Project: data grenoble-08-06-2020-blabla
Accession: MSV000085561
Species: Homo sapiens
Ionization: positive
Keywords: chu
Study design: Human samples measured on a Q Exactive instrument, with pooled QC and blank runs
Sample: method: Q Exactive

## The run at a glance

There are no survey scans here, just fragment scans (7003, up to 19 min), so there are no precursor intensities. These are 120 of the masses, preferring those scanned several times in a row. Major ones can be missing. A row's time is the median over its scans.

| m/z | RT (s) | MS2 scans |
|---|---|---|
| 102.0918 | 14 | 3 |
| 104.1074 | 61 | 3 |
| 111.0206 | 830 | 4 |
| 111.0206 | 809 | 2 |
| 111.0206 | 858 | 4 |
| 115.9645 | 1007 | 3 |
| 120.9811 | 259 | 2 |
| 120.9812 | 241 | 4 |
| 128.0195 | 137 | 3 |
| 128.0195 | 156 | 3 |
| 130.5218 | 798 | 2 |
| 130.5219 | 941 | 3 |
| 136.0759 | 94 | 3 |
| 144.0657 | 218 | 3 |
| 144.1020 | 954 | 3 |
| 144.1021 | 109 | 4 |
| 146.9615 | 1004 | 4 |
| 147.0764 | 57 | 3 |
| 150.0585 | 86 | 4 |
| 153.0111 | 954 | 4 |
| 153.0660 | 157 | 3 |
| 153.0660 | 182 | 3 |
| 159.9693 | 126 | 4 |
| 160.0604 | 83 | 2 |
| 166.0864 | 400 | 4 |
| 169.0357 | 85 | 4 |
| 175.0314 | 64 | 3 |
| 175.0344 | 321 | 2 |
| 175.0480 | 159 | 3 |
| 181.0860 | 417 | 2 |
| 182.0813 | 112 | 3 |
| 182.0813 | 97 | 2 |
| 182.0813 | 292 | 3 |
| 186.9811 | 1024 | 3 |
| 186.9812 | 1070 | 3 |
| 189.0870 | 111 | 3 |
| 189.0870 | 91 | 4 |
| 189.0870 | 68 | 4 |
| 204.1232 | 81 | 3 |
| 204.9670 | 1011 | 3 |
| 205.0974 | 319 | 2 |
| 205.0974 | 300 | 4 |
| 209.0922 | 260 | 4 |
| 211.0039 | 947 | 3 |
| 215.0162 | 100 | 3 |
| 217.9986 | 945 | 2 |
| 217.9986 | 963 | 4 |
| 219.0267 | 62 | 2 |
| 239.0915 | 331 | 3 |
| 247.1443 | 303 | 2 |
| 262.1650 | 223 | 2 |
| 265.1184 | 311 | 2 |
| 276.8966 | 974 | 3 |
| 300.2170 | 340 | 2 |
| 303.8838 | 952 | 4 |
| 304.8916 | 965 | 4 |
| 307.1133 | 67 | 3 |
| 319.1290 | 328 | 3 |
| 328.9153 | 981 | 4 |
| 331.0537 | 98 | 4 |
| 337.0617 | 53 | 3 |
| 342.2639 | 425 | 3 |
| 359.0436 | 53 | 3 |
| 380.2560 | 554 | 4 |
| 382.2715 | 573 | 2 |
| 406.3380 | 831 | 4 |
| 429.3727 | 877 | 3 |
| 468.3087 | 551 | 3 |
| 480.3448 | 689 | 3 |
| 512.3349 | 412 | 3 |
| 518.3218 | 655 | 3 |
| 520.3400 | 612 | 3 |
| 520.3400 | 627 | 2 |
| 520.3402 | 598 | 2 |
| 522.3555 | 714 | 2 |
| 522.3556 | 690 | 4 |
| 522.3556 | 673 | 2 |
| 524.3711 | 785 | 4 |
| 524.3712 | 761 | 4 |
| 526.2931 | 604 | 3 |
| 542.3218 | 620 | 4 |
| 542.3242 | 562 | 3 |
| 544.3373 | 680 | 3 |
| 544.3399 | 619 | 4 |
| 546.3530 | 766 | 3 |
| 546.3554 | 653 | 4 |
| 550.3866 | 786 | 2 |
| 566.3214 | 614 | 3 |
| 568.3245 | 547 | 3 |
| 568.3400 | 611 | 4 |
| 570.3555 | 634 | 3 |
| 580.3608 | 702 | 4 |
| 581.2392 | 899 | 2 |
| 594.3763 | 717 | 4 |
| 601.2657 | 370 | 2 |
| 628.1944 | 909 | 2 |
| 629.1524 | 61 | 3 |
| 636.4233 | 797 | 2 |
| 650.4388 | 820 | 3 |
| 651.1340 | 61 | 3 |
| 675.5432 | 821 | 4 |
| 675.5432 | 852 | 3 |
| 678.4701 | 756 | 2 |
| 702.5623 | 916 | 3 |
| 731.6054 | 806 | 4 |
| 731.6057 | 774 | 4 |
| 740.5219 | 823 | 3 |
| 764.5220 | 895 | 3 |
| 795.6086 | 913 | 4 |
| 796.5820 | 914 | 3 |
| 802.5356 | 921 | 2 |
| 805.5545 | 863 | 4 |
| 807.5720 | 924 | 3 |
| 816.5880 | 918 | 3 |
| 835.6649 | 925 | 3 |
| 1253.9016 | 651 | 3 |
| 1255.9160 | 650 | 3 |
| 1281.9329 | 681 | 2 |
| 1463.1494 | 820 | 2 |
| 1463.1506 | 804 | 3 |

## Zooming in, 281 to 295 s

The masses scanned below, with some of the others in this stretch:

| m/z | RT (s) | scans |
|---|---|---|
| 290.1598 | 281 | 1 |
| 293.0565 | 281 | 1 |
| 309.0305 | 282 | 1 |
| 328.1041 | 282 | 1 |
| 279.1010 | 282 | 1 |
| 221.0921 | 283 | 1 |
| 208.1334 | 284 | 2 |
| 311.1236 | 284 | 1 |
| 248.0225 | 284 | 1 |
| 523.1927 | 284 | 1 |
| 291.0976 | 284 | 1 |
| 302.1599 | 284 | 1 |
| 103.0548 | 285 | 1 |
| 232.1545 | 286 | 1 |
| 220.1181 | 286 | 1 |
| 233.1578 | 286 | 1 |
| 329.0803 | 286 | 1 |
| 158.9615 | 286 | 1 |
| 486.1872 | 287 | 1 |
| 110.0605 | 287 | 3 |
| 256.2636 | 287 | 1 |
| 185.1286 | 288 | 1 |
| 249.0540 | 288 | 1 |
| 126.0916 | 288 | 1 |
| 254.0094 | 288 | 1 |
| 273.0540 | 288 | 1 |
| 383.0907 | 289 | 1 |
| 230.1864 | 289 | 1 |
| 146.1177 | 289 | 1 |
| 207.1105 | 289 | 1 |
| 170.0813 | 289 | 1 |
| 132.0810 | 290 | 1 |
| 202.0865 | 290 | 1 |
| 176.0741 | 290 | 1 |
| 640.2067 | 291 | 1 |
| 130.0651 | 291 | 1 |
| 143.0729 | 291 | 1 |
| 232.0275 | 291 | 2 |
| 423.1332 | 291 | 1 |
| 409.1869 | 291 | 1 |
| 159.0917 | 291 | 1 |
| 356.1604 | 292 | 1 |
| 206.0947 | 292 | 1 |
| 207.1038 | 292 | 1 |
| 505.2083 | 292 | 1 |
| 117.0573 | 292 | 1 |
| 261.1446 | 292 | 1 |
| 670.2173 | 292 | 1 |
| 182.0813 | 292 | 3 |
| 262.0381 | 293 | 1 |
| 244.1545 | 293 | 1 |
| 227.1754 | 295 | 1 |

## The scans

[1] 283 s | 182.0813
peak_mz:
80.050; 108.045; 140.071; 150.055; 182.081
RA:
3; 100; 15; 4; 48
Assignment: Tentatively N-(4-hydroxy-3-methoxyphenyl)acetamide, COc1cc(NC(C)=O)ccc1O (C9H11NO3, [M+H]+).
Peak assignments: 108.045: C6H6NO+ (C3H6O2 lost); 140.071: C7H10NO2+ (C2H2O lost); 182.081: C9H12NO3+ precursor
Ranked candidates for C9H11NO3 [M+H]+: 53% N-(4-hydroxy-3-methoxyphenyl)acetamide, COc1cc(NC(C)=O)ccc1O; 9% N-(3-hydroxy-4-methoxyphenyl)acetamide, COc1ccc(NC(C)=O)cc1O; 38% none of these

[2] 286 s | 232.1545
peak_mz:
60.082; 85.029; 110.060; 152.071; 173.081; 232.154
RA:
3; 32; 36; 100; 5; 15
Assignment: The ion is C11H22NO4+.
Peak assignments: 85.029: C4H5O2+ (C7H17NO2 lost); 110.060: C6H8NO+; 152.071: C8H10NO2+; 173.081: C8H13O4+ (C3H9N lost); 232.154: C11H22NO4+ precursor

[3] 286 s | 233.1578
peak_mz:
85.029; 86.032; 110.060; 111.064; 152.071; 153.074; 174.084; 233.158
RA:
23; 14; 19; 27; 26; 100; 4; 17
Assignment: The ion is C11H22NO4+. What was isolated is the M+1 isotope of that ion.

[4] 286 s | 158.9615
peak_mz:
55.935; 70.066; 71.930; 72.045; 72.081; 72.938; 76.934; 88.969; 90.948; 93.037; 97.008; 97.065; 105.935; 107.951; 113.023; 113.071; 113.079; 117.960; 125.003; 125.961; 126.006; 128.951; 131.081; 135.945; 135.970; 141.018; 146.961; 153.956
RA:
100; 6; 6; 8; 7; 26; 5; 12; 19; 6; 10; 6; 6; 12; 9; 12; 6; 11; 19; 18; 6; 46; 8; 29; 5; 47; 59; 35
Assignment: Likely salt cluster ion.

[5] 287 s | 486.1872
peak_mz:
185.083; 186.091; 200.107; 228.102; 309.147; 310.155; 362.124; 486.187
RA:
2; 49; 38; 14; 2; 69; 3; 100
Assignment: The ion is C24H28N3O8+.
Peak assignments: 186.091: C12H12NO+; 200.107: C13H14NO+; 486.187: C24H28N3O8+ precursor

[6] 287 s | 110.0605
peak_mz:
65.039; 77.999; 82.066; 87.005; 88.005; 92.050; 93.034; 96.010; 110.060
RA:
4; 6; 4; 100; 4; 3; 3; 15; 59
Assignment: The ion is C6H8NO+. May be an in-source fragment. Much of the strong signal is not assigned to this ion.

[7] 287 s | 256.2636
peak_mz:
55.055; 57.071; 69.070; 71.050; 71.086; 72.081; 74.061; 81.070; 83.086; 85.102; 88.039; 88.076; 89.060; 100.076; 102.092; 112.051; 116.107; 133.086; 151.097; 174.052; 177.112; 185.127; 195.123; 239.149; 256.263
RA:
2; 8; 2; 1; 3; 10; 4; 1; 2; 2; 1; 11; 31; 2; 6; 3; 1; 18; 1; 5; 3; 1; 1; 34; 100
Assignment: The ion is C16H34NO+.

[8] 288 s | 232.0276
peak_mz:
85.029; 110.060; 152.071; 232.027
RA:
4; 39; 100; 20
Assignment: C8H9NO5S, seen as [M+H]+; assigned to Paracetamol sulfate, CC(=O)Nc1ccc(OS(=O)(=O)O)cc1.
Peak assignments: 85.029: C4H5O2+ (C4H5NO3S lost); 110.060: C6H8NO+ (C2H2O4S lost); 152.071: C8H10NO2+ (SO3 lost); 232.027: C8H10NO5S+ precursor
Ranked candidates for C8H9NO5S [M+H]+: 90% Paracetamol sulfate, CC(=O)Nc1ccc(OS(=O)(=O)O)cc1; 10% none of these

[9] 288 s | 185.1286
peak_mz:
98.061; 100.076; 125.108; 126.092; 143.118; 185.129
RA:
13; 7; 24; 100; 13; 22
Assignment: [M+H]+ of C9H16N2O2; a weak lead is N-[3-(2-oxopyrrolidin-1-yl)propyl]acetamide, CC(=O)NCCCN1CCCC1=O or something close to it. Class: Pyrrolidines.
Peak assignments: 98.061: C5H8NO+ (C4H9NO lost); 100.076: C5H10NO+ (C4H7NO lost); 125.108: C7H13N2+ (C2H4O2 lost); 126.092: C7H12NO+ (C2H5NO lost); 143.118: C7H15N2O+ (C2H2O lost); 185.129: C9H17N2O2+ precursor
Ranked candidates for C9H16N2O2 [M+H]+: 45% N-[3-(2-oxopyrrolidin-1-yl)propyl]acetamide, CC(=O)NCCCN1CCCC1=O; 55% none of these

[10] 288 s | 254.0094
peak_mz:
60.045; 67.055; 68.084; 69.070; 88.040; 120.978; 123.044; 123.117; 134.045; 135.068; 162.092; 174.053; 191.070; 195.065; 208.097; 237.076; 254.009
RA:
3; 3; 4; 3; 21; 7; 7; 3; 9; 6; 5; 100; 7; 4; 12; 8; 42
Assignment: Appears at about the same time as scan 8, and together they fit one molecule, C8H9NO5S, as [M+H]+ there and [M+Na]+ here. Likely Paracetamol sulfate, CC(=O)Nc1ccc(OS(=O)(=O)O)cc1 (C8H9NO5S, [M+Na]+). Class: Organic sulfuric acids and derivatives.
Peak assignments: 88.040: C3H6NO2+ (C5H3NaO3S lost); 123.044: C7H7O2+ (CH2NNaO3S lost); 134.045: C4H8NO4+ (C4HNaOS lost); 174.053: C8H9NNaO2+ (SO3 lost); 254.009: C8H9NNaO5S+ precursor
Ranked candidates for C8H9NO5S [M+Na]+: 82% Paracetamol sulfate, CC(=O)Nc1ccc(OS(=O)(=O)O)cc1; 18% none of these

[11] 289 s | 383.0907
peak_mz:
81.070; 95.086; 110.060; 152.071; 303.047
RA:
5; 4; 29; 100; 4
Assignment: Ion formula probably C16H19N2O7S+. Another ion of the same compound would help confirm this.
Peak assignments: 81.070: C6H9+; 110.060: C6H8NO+; 152.071: C8H10NO2+

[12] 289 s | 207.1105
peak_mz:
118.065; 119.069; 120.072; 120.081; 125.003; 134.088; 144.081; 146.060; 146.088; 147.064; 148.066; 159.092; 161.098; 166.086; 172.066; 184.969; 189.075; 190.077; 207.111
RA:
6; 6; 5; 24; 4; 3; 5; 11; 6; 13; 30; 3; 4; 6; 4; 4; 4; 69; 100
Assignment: Appears at about the same time as scan 9, and the two masses fit one molecule, C9H16N2O2, as [M+H]+ there and [M+Na]+ here. That would make the ion C9H16N2NaO2+.

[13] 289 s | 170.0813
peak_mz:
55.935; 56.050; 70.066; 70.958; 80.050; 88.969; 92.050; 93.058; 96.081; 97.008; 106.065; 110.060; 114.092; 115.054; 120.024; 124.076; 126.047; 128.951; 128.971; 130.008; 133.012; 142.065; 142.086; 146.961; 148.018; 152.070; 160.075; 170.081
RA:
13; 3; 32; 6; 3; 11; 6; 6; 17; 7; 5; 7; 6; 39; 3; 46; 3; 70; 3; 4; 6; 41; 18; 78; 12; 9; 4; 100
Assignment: Ion formula probably C8H12NO3+.

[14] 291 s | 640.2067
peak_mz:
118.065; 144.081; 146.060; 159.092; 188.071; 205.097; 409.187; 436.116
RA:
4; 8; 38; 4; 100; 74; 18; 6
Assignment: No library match. Formula: undetermined. Low-mass fragments fit 144.081 C10H10N+.

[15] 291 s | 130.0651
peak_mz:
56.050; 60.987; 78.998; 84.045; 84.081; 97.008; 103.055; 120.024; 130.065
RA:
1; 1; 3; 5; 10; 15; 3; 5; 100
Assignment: The ion is C9H8N+.

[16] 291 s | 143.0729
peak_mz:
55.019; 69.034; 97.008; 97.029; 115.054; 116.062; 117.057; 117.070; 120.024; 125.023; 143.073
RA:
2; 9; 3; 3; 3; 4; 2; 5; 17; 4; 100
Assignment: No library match. Formula: undetermined. Losses from the precursor: HCN to 116.062. Low-mass fragments fit 115.054 C9H7+.

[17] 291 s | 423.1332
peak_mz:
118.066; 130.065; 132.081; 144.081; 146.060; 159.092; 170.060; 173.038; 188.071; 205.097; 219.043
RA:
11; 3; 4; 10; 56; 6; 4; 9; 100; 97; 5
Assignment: Ion C18H23N4O6S+, likely [M+H]+ of C18H22N4O6S; structure open.
Peak assignments: 118.066: C8H8N+; 132.081: C9H10N+; 144.081: C10H10N+; 146.060: C9H8NO+; 159.092: C10H11N2+; 173.038: C6H9N2O2S+; 188.071: C11H10NO2+; 205.097: C11H13N2O2+
Ranked candidates for C18H22N4O6S [M+H]+: 46% NC(CS)C(=O)NC(CC(=O)O)C(=O)NC(Cc1c[nH]c2ccccc12)C(=O)O; 9% NC(CC(=O)O)C(=O)NC(CS)C(=O)NC(Cc1c[nH]c2ccccc12)C(=O)O; 45% none of these

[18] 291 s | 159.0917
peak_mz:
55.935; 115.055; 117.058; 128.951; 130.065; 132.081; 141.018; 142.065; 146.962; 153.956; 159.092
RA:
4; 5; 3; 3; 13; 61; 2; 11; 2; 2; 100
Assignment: Ion C10H11N2+, likely [M+H]+ of C10H10N2; structure open.
Peak assignments: 115.055: C9H7+ (CH4N2 lost); 130.065: C9H8N+ (CH3N lost); 132.081: C9H10N+ (HCN lost); 142.065: C10H8N+ (NH3 lost); 159.092: C10H11N2+ precursor
Ranked candidates for C10H10N2 [M+H]+: 15% 1,2,3,4-tetrahydropyrrolo[2,3-b]indole, c1ccc2c3c([nH]c2c1)NCC3; 85% none of these

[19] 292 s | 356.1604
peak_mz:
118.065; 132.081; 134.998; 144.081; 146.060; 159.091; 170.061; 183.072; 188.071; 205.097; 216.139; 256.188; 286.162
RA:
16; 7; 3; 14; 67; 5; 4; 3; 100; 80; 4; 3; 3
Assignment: Ion formula probably C19H22N3O4+.
Peak assignments: 118.065: C8H8N+; 132.081: C9H10N+; 144.081: C10H10N+; 146.060: C9H8NO+; 170.061: C11H8NO+ (C8H14N2O3 lost); 188.071: C11H10NO2+ (C8H12N2O2 lost); 205.097: C11H13N2O2+ (C8H9NO2 lost)
Ranked candidates for C19H21N3O4 [M+H]+: 20% Cc1noc(C)c1CCC(=O)NC(Cc1c[nH]c2ccccc12)C(=O)O; 4% Cc1ncc(CO)c(CNC(Cc2c[nH]c3ccccc23)C(=O)O)c1O; 76% none of these

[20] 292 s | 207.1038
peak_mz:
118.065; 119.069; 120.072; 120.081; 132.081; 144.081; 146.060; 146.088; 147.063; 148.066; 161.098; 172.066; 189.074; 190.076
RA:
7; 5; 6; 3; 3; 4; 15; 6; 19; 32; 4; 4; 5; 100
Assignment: The ion is C11H13N2O2+. What was isolated is the M+2 isotope of that ion.

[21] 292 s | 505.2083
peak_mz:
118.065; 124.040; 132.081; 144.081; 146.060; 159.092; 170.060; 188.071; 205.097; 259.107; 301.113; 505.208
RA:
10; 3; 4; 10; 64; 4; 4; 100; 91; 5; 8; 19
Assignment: Ion C27H29N4O6+, likely [M+H]+ of C27H28N4O6; structure open.
Peak assignments: 118.065: C8H8N+; 132.081: C9H10N+; 144.081: C10H10N+; 146.060: C9H8NO+; 159.092: C10H11N2+; 170.060: C11H8NO+; 188.071: C11H10NO2+; 205.097: C11H13N2O2+; 505.208: C27H29N4O6+ precursor
Ranked candidates for C27H28N4O6 [M+H]+: 13% O=C(CCCC(=O)NC(Cc1c[nH]c2ccccc12)C(=O)O)NC(Cc1c[nH]c2ccccc12)C(=O)O (in silico); 6% bis[(2S)-2-amino-3-(1H-indol-3-yl)propanoyl] pentanedioate, NC(Cc1c[nH]c2ccccc12)C(=O)OC(=O)CCCC(=O)OC(=O)C(N)Cc1c[nH]c2ccccc12; 81% none of these

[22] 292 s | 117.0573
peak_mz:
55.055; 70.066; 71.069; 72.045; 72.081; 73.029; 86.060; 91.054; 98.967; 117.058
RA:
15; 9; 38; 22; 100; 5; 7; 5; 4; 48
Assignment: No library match. Formula: undetermined. Low-mass fragments fit 55.055 C4H7+.

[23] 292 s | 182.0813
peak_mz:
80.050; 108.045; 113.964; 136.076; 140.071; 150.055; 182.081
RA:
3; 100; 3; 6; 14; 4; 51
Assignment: Ion C9H12NO3+, likely [M+H]+ of C9H11NO3; structure open.
Peak assignments: 108.045: C6H6NO+ (C3H6O2 lost); 136.076: C8H10NO+ (CH2O2 lost); 140.071: C7H10NO2+ (C2H2O lost); 182.081: C9H12NO3+ precursor
Ranked candidates for C9H11NO3 [M+H]+: 49% N-(4-hydroxy-3-methoxyphenyl)acetamide, COc1cc(NC(C)=O)ccc1O; 51% none of these

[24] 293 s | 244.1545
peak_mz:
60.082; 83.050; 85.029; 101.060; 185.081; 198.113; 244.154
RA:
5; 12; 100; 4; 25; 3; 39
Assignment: The ion is C12H22NO4+.
Peak assignments: 60.082: C3H10N+ (C9H12O4 lost); 83.050: C5H7O+ (C7H15NO3 lost); 85.029: C4H5O2+ (C8H17NO2 lost); 185.081: C9H13O4+ (C3H9N lost); 244.154: C12H22NO4+ precursor

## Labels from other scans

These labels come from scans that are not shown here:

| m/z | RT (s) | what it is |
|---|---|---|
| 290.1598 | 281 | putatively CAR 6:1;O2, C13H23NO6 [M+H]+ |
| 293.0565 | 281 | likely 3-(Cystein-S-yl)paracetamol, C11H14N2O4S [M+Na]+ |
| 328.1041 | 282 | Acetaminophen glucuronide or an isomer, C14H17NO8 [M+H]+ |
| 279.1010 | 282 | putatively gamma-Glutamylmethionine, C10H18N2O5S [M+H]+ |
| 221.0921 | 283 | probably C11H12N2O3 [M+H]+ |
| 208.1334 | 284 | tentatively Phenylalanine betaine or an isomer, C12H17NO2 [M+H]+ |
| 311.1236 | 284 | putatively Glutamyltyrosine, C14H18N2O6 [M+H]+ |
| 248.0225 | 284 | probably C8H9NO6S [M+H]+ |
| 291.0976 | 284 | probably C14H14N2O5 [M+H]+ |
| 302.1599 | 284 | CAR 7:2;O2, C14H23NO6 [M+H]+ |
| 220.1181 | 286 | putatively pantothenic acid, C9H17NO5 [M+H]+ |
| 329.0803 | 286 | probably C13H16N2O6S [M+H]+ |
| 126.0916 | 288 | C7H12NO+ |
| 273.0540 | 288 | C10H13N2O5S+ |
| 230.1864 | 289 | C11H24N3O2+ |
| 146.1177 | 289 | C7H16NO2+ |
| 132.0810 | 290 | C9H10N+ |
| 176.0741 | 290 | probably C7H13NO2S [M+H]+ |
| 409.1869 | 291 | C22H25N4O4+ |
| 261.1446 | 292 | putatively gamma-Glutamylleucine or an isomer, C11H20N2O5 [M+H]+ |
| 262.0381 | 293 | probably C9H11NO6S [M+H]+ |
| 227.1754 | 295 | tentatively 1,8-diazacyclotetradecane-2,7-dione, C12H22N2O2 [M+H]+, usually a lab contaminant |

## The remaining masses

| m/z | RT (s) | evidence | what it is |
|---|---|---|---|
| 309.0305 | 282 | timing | probably [M+K]+ of the molecule that gives 293.0565 (likely 3-(Cystein-S-yl)paracetamol) |
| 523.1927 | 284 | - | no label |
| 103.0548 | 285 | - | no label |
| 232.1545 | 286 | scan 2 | C11H22NO4+ |
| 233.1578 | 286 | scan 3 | perhaps an isotope peak of C11H22NO4+ |
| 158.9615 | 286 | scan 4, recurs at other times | probably a salt cluster ion (perhaps background, or a peak's tail) |
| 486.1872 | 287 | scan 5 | C24H28N3O8+ |
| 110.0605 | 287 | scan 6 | probably C6H8NO+ (the spectrum may be mixed) |
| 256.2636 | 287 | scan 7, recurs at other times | probably C16H34NO+ (perhaps background, or a peak's tail) |
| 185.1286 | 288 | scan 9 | tentatively N-[3-(2-oxopyrrolidin-1-yl)propyl]acetamide or an isomer, C9H16N2O2 [M+H]+ |
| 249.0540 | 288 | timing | probably [M+NH4]+ of the molecule that gives 232.0275 (Paracetamol sulfate) |
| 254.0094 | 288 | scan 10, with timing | probably [M+Na]+ of the molecule that gives 232.0275 (Paracetamol sulfate) |
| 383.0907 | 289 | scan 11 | tentatively C16H19N2O7S+ |
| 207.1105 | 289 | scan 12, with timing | probably [M+Na]+ of the molecule that gives 185.1286 (tentatively N-[3-(2-oxopyrrolidin-1-yl)propyl]acetamide or an isomer) |
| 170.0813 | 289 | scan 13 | tentatively C8H12NO3+ |
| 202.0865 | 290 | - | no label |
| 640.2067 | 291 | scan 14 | no label |
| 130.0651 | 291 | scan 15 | probably C9H8N+ |
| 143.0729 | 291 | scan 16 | no label |
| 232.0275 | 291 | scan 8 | Paracetamol sulfate, C8H9NO5S [M+H]+ |
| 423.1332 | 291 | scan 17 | probably C18H22N4O6S [M+H]+ |
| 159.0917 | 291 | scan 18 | probably C10H10N2 [M+H]+ |
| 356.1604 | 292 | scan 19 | tentatively C19H22N3O4+ |
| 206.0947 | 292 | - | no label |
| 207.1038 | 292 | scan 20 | perhaps an isotope peak of C11H13N2O2+ |
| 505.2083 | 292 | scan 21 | probably C27H28N4O6 [M+H]+ |
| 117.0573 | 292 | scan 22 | no label |
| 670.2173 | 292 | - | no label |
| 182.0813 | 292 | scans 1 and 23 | tentatively N-(4-hydroxy-3-methoxyphenyl)acetamide, C9H11NO3 [M+H]+ |
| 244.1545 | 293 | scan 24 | C12H22NO4+ |

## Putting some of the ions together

- At 281 s, 2 masses probably come from one molecule, likely 3-(Cystein-S-yl)paracetamol (C11H14N2O4S): 293.0565 [M+Na]+ and 309.0305 [M+K]+.
- At 288 s, 2 masses probably come from one molecule, tentatively N-[3-(2-oxopyrrolidin-1-yl)propyl]acetamide or an isomer (C9H16N2O2): 185.1286 [M+H]+ and 207.1105 [M+Na]+.
- At 291 s, 3 masses probably come from one molecule, Paracetamol sulfate (C8H9NO5S): 232.0275 [M+H]+, 254.0094 [M+Na]+ and 249.0540 [M+NH4]+.